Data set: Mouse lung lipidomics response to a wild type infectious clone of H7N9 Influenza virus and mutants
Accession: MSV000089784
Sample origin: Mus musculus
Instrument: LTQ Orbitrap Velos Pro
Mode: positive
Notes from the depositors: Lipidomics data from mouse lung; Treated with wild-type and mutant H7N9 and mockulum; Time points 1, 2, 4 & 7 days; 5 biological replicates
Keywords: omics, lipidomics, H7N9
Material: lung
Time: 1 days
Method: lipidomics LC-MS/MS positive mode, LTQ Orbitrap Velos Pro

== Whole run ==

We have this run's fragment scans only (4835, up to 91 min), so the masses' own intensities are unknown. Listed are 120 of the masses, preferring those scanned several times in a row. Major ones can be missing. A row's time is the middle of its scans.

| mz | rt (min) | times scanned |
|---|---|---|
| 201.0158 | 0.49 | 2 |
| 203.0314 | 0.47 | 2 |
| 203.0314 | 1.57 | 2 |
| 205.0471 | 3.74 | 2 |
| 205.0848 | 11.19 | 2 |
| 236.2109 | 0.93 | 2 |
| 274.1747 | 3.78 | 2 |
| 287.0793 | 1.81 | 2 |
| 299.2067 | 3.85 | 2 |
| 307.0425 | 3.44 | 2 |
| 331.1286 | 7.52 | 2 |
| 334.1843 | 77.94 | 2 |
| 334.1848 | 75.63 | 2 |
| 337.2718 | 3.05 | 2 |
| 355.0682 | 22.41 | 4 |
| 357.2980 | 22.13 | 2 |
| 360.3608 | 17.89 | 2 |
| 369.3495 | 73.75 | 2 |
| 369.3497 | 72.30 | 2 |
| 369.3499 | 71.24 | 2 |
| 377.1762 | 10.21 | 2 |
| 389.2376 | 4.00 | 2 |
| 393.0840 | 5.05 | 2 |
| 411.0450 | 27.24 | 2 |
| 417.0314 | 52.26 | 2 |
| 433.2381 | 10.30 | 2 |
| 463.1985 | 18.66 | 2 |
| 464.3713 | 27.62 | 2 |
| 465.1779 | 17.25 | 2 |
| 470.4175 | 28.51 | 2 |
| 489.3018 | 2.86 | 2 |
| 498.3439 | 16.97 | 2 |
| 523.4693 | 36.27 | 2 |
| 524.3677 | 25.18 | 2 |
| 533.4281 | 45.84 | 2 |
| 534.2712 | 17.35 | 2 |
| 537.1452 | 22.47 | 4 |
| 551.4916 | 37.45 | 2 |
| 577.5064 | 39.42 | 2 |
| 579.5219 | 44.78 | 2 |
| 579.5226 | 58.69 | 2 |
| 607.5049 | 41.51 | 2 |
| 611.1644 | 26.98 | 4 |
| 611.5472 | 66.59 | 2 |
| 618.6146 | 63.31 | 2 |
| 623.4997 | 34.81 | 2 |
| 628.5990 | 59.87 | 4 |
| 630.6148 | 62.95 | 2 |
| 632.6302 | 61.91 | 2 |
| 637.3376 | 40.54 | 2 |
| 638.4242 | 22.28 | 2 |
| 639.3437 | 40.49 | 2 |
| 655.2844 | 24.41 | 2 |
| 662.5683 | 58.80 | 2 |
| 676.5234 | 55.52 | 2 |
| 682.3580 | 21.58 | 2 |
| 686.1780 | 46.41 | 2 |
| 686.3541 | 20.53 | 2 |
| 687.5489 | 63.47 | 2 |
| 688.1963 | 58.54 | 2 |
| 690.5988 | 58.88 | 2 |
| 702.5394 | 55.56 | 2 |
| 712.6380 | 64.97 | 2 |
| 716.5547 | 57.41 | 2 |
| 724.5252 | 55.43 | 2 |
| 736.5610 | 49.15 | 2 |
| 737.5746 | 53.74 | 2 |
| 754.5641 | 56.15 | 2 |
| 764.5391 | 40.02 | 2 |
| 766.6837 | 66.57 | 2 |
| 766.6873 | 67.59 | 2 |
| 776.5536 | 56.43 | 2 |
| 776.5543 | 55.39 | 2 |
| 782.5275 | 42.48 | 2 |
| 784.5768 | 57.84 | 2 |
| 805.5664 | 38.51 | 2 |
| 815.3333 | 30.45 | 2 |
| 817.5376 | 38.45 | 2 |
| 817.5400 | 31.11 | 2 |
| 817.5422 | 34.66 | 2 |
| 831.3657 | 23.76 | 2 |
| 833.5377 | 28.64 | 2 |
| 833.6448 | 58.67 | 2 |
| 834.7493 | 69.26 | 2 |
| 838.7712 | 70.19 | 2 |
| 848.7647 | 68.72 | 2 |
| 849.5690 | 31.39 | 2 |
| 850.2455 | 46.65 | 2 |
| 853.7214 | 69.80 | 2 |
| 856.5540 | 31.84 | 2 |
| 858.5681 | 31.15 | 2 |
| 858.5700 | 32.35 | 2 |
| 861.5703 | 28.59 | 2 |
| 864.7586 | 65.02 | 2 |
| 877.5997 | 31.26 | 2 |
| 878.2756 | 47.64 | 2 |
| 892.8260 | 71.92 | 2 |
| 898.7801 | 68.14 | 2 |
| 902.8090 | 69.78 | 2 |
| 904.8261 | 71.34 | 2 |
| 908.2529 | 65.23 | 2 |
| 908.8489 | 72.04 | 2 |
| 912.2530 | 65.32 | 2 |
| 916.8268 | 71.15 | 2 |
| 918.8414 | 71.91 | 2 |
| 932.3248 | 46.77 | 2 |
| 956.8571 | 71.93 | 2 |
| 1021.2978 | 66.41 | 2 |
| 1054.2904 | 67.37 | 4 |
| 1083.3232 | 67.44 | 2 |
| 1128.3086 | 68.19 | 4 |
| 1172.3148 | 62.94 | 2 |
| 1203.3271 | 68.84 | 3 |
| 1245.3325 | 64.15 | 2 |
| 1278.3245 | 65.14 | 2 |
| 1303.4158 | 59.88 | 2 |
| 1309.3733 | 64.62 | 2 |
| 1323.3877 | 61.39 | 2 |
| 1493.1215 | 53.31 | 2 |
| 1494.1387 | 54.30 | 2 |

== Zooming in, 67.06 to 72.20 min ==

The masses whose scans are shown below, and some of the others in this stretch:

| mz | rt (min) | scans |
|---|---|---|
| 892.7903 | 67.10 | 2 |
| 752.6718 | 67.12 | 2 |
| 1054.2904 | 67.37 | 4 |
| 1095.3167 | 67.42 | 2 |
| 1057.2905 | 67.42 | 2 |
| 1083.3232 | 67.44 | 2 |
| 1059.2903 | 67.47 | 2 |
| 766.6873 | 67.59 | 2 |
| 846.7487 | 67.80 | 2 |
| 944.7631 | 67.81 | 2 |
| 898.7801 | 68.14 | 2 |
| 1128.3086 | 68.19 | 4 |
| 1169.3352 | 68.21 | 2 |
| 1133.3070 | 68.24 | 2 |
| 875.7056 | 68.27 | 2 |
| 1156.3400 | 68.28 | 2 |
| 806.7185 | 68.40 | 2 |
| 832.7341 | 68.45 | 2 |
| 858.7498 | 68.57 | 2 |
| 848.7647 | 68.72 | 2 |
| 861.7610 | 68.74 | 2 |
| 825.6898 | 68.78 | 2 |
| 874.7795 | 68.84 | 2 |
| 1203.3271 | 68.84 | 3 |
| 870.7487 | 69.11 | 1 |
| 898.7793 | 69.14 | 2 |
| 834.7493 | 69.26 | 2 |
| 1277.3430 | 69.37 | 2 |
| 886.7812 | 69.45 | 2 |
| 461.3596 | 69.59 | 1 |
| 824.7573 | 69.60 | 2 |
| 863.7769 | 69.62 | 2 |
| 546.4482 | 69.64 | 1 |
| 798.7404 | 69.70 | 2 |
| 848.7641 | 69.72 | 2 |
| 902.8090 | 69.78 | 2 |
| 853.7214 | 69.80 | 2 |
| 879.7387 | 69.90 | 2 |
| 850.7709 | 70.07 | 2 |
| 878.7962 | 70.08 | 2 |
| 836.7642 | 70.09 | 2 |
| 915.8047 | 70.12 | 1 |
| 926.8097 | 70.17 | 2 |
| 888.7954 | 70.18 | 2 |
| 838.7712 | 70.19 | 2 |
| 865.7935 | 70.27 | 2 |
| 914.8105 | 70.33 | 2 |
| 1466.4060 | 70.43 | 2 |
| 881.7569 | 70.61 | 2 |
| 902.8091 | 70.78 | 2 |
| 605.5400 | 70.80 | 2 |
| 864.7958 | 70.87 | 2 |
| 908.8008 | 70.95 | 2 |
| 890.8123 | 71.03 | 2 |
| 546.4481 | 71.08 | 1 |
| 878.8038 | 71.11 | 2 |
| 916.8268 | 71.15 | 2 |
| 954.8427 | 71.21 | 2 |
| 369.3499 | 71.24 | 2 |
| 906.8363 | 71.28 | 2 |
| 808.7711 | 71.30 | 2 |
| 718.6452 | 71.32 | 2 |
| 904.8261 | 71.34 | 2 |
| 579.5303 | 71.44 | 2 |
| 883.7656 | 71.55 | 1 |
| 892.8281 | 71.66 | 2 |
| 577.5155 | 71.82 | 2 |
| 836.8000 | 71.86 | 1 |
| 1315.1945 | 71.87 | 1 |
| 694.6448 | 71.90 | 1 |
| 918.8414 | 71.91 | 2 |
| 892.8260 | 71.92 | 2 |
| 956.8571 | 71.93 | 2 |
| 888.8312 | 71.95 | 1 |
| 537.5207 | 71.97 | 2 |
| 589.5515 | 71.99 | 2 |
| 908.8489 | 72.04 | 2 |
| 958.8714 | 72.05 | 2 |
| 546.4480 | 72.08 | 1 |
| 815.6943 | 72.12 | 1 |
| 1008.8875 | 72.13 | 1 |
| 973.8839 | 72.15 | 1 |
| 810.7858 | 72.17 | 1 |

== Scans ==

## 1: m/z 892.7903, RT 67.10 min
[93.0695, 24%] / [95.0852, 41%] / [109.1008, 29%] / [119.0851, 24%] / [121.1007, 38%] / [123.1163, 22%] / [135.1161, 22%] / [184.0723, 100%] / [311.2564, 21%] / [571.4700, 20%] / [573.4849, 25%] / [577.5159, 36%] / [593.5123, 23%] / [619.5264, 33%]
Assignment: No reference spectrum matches. Formula: undetermined. By mass alone: 135.1161 C10H15+, 123.1163 C9H15+, 121.1007 C9H13+, 119.0851 C9H11+, 109.1008 C8H13+, 95.0852 C7H11+, 93.0695 C7H9+.

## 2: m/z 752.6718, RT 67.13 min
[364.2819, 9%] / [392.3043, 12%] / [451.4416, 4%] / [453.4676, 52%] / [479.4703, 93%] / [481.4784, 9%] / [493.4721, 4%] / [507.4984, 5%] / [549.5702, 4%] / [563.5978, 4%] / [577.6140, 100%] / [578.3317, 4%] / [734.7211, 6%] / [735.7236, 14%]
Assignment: Ion formula C46H90NO6+; adduct and structure open. A better scan would help confirm this.

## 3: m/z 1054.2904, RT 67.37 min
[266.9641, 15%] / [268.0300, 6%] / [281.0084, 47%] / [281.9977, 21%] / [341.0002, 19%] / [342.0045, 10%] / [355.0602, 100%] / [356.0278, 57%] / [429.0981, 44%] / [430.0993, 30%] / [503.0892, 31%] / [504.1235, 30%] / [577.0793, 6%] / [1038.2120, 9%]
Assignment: Reads as siloxane background ion. A better scan would help confirm this.

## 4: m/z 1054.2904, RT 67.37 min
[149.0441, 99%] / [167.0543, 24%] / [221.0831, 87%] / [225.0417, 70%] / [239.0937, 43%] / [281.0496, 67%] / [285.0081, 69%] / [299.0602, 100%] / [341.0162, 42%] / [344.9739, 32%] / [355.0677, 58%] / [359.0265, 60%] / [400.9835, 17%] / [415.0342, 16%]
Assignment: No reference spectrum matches. Formula: undetermined. By mass alone: 149.0441 C5H9O5+.

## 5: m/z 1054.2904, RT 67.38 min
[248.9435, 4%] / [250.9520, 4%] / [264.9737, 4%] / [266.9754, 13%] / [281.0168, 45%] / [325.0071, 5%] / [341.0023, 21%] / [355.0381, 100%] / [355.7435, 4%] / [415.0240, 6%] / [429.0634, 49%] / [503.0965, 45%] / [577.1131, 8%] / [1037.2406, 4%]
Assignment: Reads as siloxane background ion. A better scan would help confirm this.

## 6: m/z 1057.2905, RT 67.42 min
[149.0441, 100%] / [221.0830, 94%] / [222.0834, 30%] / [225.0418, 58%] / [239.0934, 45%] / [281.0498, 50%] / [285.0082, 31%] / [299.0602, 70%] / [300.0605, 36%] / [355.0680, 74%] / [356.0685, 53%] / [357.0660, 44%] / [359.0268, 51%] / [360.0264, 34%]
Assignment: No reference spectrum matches. Formula: undetermined. By mass alone: 149.0441 C5H9O5+.

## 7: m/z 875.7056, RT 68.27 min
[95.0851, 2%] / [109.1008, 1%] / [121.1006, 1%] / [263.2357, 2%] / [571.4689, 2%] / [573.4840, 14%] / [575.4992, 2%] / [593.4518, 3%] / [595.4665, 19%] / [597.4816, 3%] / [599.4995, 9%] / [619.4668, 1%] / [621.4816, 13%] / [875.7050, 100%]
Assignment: Best ion formula, uncertain: C55H96NaO6+.
Peak formulas, by exact mass: 95.0851 = C7H11+; 109.1008 = C8H13+; 121.1006 = C9H13+; 263.2357 = C18H31O+; 595.4665 = C37H64NaO4+; 597.4816 = C37H66NaO4+; 619.4668 = C39H64NaO4+; 621.4816 = C39H66NaO4+; 875.7050 = C55H96NaO6+ precursor

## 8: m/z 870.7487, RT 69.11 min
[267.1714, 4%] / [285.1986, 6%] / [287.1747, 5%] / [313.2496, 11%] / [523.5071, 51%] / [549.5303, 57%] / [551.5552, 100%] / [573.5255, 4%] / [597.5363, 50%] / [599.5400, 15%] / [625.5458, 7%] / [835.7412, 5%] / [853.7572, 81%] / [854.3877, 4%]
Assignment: Best ion formula, uncertain: C55H100NO6+.

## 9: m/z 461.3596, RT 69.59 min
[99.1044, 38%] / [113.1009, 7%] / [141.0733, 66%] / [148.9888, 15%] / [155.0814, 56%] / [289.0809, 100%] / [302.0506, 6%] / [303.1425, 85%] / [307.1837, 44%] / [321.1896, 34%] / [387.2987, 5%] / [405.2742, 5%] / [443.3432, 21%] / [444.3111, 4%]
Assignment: Best ion formula, uncertain: C29H49O4+. A better scan would help confirm this. Much of the strong signal is not assigned to this ion.

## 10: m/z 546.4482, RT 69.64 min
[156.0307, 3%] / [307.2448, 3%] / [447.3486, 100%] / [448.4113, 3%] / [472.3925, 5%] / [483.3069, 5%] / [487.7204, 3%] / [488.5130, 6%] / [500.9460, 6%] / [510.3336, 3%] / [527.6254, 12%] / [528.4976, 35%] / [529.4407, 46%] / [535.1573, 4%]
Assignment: Best ion formula, uncertain: C34H60NO4+.

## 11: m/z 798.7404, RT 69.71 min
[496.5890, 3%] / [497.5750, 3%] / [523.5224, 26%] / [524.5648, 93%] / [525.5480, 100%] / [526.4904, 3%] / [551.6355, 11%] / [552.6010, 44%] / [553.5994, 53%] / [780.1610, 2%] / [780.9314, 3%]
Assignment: Ion formula C49H98NO6+; adduct and structure open. What was isolated is the M+2 isotope of that ion.

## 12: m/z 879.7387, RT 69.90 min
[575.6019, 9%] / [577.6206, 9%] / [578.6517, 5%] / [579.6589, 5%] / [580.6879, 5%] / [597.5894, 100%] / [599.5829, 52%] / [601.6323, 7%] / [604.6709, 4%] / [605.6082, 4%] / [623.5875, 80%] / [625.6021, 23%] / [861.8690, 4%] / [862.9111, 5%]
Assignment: Best ion formula, uncertain: C57H99O6+. A better scan would help confirm this.

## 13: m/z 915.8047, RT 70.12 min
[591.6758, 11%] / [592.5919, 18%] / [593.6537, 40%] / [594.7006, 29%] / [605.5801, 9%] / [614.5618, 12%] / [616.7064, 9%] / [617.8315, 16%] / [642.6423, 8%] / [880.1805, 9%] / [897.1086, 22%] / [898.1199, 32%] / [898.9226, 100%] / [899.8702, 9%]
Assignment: Best ion formula, uncertain: C57H107N2O6+. Another ion of the same compound would help confirm this.

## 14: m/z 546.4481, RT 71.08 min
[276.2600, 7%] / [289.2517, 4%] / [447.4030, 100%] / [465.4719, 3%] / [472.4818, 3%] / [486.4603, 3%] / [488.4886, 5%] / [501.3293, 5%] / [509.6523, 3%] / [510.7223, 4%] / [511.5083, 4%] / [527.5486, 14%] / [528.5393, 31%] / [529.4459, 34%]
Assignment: Best ion formula, uncertain: C34H60NO4+.

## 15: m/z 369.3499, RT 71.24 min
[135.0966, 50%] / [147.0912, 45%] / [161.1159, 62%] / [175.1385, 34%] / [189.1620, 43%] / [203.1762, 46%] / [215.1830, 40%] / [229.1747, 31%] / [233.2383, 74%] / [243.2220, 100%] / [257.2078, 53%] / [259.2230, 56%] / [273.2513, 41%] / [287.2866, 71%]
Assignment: Ion formula C27H45+; adduct and structure open. A better scan would help confirm this. Much of the strong signal is not assigned to this ion.

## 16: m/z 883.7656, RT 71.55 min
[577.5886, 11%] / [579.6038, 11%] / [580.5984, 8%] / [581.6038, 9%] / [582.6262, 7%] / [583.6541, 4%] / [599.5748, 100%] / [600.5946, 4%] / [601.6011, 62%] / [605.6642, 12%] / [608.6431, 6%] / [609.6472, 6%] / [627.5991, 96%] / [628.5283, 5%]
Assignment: Best ion formula, uncertain: C55H104NaO6+. Another ion of the same compound would help confirm this.

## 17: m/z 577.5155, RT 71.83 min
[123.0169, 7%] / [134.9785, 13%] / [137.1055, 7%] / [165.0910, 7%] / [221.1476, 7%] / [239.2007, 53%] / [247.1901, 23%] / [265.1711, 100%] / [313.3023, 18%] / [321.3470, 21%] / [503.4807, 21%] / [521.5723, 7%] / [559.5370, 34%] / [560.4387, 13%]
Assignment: Ion formula C37H69O4+; adduct and structure open. A better scan would help confirm this.

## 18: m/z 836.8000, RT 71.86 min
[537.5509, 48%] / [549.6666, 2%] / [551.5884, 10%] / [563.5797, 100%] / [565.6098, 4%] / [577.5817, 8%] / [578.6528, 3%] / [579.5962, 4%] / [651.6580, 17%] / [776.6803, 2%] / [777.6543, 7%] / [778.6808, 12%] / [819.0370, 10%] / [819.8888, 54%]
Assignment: Best ion formula, uncertain: C53H106NO5+. A better scan would help confirm this.

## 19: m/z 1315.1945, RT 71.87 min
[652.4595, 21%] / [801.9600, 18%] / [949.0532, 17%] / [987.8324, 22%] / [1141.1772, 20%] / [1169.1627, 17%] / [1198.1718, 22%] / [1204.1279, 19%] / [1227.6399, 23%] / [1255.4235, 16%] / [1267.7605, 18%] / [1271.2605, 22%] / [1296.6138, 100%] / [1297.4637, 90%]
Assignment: Best ion formula, uncertain: C90H156NO4+. Another ion of the same compound would help confirm this.

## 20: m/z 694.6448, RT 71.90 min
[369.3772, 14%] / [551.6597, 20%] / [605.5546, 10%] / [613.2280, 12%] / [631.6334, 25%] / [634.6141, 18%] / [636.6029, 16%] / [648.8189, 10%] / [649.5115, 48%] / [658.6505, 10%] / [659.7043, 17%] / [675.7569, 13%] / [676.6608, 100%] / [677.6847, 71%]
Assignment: Best ion formula, uncertain: C47H84NO2+. A better scan would help confirm this. Much of the strong signal is not assigned to this ion.

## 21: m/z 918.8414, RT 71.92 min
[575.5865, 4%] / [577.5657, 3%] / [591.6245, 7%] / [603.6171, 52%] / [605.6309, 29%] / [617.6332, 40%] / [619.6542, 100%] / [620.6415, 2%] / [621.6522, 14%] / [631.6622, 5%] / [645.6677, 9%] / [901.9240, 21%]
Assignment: Ion formula C58H112NO6+; adduct and structure open. A better scan would help confirm this.

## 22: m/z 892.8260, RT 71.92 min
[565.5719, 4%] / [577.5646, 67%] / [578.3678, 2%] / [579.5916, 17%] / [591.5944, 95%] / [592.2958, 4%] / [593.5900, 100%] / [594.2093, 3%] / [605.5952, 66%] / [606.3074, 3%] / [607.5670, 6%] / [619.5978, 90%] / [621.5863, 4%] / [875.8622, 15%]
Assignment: Best ion formula, uncertain: C56H110NO6+.

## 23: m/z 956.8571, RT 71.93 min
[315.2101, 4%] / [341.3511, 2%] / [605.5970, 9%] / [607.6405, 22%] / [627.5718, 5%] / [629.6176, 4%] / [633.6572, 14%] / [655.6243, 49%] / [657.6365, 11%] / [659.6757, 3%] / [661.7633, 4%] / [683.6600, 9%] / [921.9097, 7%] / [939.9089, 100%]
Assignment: Best ion formula, uncertain: C61H114NO6+. Much of the strong signal is not assigned to this ion.

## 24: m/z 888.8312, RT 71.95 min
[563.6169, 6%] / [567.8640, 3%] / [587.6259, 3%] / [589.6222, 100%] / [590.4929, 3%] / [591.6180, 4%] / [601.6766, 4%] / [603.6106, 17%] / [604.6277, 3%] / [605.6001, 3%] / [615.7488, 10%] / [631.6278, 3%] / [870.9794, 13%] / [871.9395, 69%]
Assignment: Best ion formula, uncertain: C57H110NO5+. A better scan would help confirm this. Much of the strong signal is not assigned to this ion.

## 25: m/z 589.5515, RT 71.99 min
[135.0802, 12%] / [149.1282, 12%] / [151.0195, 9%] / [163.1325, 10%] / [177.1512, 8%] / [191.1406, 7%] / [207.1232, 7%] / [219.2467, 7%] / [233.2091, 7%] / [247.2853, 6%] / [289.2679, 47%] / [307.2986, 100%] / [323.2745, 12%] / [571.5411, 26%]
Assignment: Best ion formula, uncertain: C39H73O3+.
Peak formulas, by exact mass: 135.0802 = C9H11O+; 163.1325 = C8H19O3+; 307.2986 = C21H39O+; 571.5411 = C39H71O2+

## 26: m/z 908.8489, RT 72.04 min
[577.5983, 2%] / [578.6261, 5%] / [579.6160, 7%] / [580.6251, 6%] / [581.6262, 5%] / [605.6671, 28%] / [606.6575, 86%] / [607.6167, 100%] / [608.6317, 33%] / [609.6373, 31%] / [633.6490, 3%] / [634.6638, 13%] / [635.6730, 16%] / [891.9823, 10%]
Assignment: Best ion formula, uncertain: C57H112NO6+. What was isolated is the M+2 isotope of that ion.

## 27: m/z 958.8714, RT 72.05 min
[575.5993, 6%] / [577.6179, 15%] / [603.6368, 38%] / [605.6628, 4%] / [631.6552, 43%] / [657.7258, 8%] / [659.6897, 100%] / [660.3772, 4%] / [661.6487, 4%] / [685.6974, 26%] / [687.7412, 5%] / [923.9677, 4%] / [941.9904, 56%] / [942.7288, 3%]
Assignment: Ion formula C61H116NO6+; adduct and structure open. A better scan would help confirm this.

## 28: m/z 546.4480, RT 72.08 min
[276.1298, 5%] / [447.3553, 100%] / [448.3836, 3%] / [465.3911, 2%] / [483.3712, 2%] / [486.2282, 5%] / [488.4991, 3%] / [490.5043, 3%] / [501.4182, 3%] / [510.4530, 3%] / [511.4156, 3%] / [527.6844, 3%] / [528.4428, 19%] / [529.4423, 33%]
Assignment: Best ion formula, uncertain: C34H60NO4+. Much of the strong signal is not assigned to this ion.

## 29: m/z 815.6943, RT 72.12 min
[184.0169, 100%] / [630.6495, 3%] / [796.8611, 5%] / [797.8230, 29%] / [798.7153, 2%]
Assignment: Best ion formula, uncertain: C47H96N2O6P+.

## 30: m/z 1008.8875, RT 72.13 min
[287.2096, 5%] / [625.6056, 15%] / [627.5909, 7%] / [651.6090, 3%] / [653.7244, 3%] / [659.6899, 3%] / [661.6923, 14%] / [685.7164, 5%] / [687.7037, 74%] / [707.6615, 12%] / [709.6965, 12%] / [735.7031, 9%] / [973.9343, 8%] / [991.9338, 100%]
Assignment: Best ion formula, uncertain: C65H118NO6+. A better scan would help confirm this.

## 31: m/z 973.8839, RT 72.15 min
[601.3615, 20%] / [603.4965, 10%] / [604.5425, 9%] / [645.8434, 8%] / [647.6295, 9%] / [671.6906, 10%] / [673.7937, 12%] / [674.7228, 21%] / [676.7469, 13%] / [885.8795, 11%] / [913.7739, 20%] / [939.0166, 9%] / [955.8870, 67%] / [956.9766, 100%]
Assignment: Best ion formula, uncertain: C61H117N2O6+. Another ion of the same compound would help confirm this.

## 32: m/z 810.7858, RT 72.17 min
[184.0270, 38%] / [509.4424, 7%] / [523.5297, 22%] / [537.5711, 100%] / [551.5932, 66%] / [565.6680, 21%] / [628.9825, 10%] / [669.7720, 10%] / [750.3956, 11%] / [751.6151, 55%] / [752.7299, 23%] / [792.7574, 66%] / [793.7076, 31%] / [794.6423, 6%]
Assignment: Best ion formula, uncertain: C51H104NO5+.

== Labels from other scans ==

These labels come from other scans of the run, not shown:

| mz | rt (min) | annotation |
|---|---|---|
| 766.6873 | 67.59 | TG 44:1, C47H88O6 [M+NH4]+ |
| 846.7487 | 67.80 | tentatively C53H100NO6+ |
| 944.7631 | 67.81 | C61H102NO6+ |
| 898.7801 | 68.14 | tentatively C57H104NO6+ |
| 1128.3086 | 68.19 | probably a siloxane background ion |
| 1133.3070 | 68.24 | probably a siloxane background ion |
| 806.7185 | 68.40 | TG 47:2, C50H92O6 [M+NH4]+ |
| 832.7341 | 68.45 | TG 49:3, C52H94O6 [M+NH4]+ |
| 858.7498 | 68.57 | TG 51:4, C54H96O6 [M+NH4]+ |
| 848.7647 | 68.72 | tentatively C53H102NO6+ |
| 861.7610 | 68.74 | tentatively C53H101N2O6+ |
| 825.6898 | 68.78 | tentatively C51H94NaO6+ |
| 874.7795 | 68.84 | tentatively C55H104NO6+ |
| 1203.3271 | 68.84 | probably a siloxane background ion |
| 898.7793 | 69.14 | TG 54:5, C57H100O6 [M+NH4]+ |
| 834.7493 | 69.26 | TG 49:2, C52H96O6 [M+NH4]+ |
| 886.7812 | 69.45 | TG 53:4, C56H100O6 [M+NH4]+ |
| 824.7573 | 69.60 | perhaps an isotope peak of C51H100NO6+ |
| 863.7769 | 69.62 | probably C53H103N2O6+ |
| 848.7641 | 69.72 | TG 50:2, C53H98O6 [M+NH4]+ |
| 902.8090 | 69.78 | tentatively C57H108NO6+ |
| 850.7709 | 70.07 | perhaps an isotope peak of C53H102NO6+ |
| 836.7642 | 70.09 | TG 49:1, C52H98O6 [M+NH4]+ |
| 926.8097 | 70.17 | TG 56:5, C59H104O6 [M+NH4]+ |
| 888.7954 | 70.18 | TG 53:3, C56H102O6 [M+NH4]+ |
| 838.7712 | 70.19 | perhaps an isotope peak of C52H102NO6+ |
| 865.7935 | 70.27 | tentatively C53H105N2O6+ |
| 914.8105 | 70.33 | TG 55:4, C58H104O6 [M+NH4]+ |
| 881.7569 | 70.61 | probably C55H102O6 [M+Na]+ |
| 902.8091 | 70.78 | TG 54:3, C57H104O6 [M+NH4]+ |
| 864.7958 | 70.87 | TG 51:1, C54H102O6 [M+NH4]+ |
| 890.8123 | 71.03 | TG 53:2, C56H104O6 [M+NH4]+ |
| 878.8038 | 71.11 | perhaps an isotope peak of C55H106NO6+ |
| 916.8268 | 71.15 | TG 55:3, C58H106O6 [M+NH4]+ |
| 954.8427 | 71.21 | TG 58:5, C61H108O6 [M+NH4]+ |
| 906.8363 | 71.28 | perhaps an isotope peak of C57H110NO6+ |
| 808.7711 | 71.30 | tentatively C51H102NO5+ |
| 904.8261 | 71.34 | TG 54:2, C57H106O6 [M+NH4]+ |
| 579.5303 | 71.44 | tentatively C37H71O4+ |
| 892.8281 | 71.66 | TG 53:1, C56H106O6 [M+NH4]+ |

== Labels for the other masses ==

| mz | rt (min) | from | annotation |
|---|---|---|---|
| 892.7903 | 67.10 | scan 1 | no label |
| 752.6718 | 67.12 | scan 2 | probably C46H90NO6+ |
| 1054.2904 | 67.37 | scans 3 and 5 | probably a siloxane background ion |
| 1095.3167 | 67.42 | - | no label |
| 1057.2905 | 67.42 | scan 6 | no label |
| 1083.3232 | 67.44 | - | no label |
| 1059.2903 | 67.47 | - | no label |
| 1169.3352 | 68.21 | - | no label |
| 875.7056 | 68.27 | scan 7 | tentatively C55H96NaO6+ |
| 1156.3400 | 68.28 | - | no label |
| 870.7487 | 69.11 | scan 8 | tentatively C55H100NO6+ |
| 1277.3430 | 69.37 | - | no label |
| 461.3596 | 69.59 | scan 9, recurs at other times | tentatively C29H49O4+ (the spectrum may be mixed) (perhaps background, or a peak's tail) |
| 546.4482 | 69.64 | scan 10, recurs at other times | tentatively C34H60NO4+ (perhaps background, or a peak's tail) |
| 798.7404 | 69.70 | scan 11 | perhaps an isotope peak of C49H98NO6+ |
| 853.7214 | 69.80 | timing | probably [M+Na]+ of the molecule that gives 848.7641 (TG 50:2) |
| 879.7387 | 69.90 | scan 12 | tentatively C57H99O6+ |
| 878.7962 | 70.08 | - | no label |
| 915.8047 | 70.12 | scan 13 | tentatively C57H107N2O6+ |
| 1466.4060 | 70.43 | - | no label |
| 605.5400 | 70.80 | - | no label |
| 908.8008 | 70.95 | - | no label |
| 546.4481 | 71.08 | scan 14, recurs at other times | tentatively C34H60NO4+ (perhaps background, or a peak's tail) |
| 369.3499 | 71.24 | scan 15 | probably C27H45+ (the spectrum may be mixed) |
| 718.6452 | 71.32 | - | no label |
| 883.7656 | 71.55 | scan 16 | tentatively C55H104NaO6+ |
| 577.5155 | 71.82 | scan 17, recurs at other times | probably C37H69O4+ (perhaps background, or a peak's tail) |
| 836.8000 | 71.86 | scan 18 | tentatively C53H106NO5+ |
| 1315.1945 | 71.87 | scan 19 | tentatively C90H156NO4+ |
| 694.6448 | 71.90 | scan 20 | tentatively C47H84NO2+ (the spectrum may be mixed) |
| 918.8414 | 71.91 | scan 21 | probably C58H112NO6+ |
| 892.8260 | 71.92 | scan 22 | tentatively C56H110NO6+ |
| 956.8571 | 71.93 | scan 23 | tentatively C61H114NO6+ (the spectrum may be mixed) |
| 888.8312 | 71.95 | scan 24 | tentatively C57H110NO5+ (the spectrum may be mixed) |
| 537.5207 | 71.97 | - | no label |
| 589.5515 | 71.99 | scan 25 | tentatively C39H73O3+ |
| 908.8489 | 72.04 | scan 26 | perhaps an isotope peak of C57H112NO6+ |
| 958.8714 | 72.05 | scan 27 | probably C61H116NO6+ |
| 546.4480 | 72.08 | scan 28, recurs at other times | tentatively C34H60NO4+ (the spectrum may be mixed) (perhaps background, or a peak's tail) |
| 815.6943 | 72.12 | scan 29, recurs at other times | tentatively C47H96N2O6P+ (perhaps background, or a peak's tail) |
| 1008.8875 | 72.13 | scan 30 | tentatively C65H118NO6+ |
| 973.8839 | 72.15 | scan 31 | tentatively C61H117N2O6+ |
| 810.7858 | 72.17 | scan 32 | tentatively C51H104NO5+ |

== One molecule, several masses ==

- At 69.72 min, 2 masses probably come from one molecule, TG 50:2 (C53H98O6): 848.7641 [M+NH4]+ and 853.7214 [M+Na]+.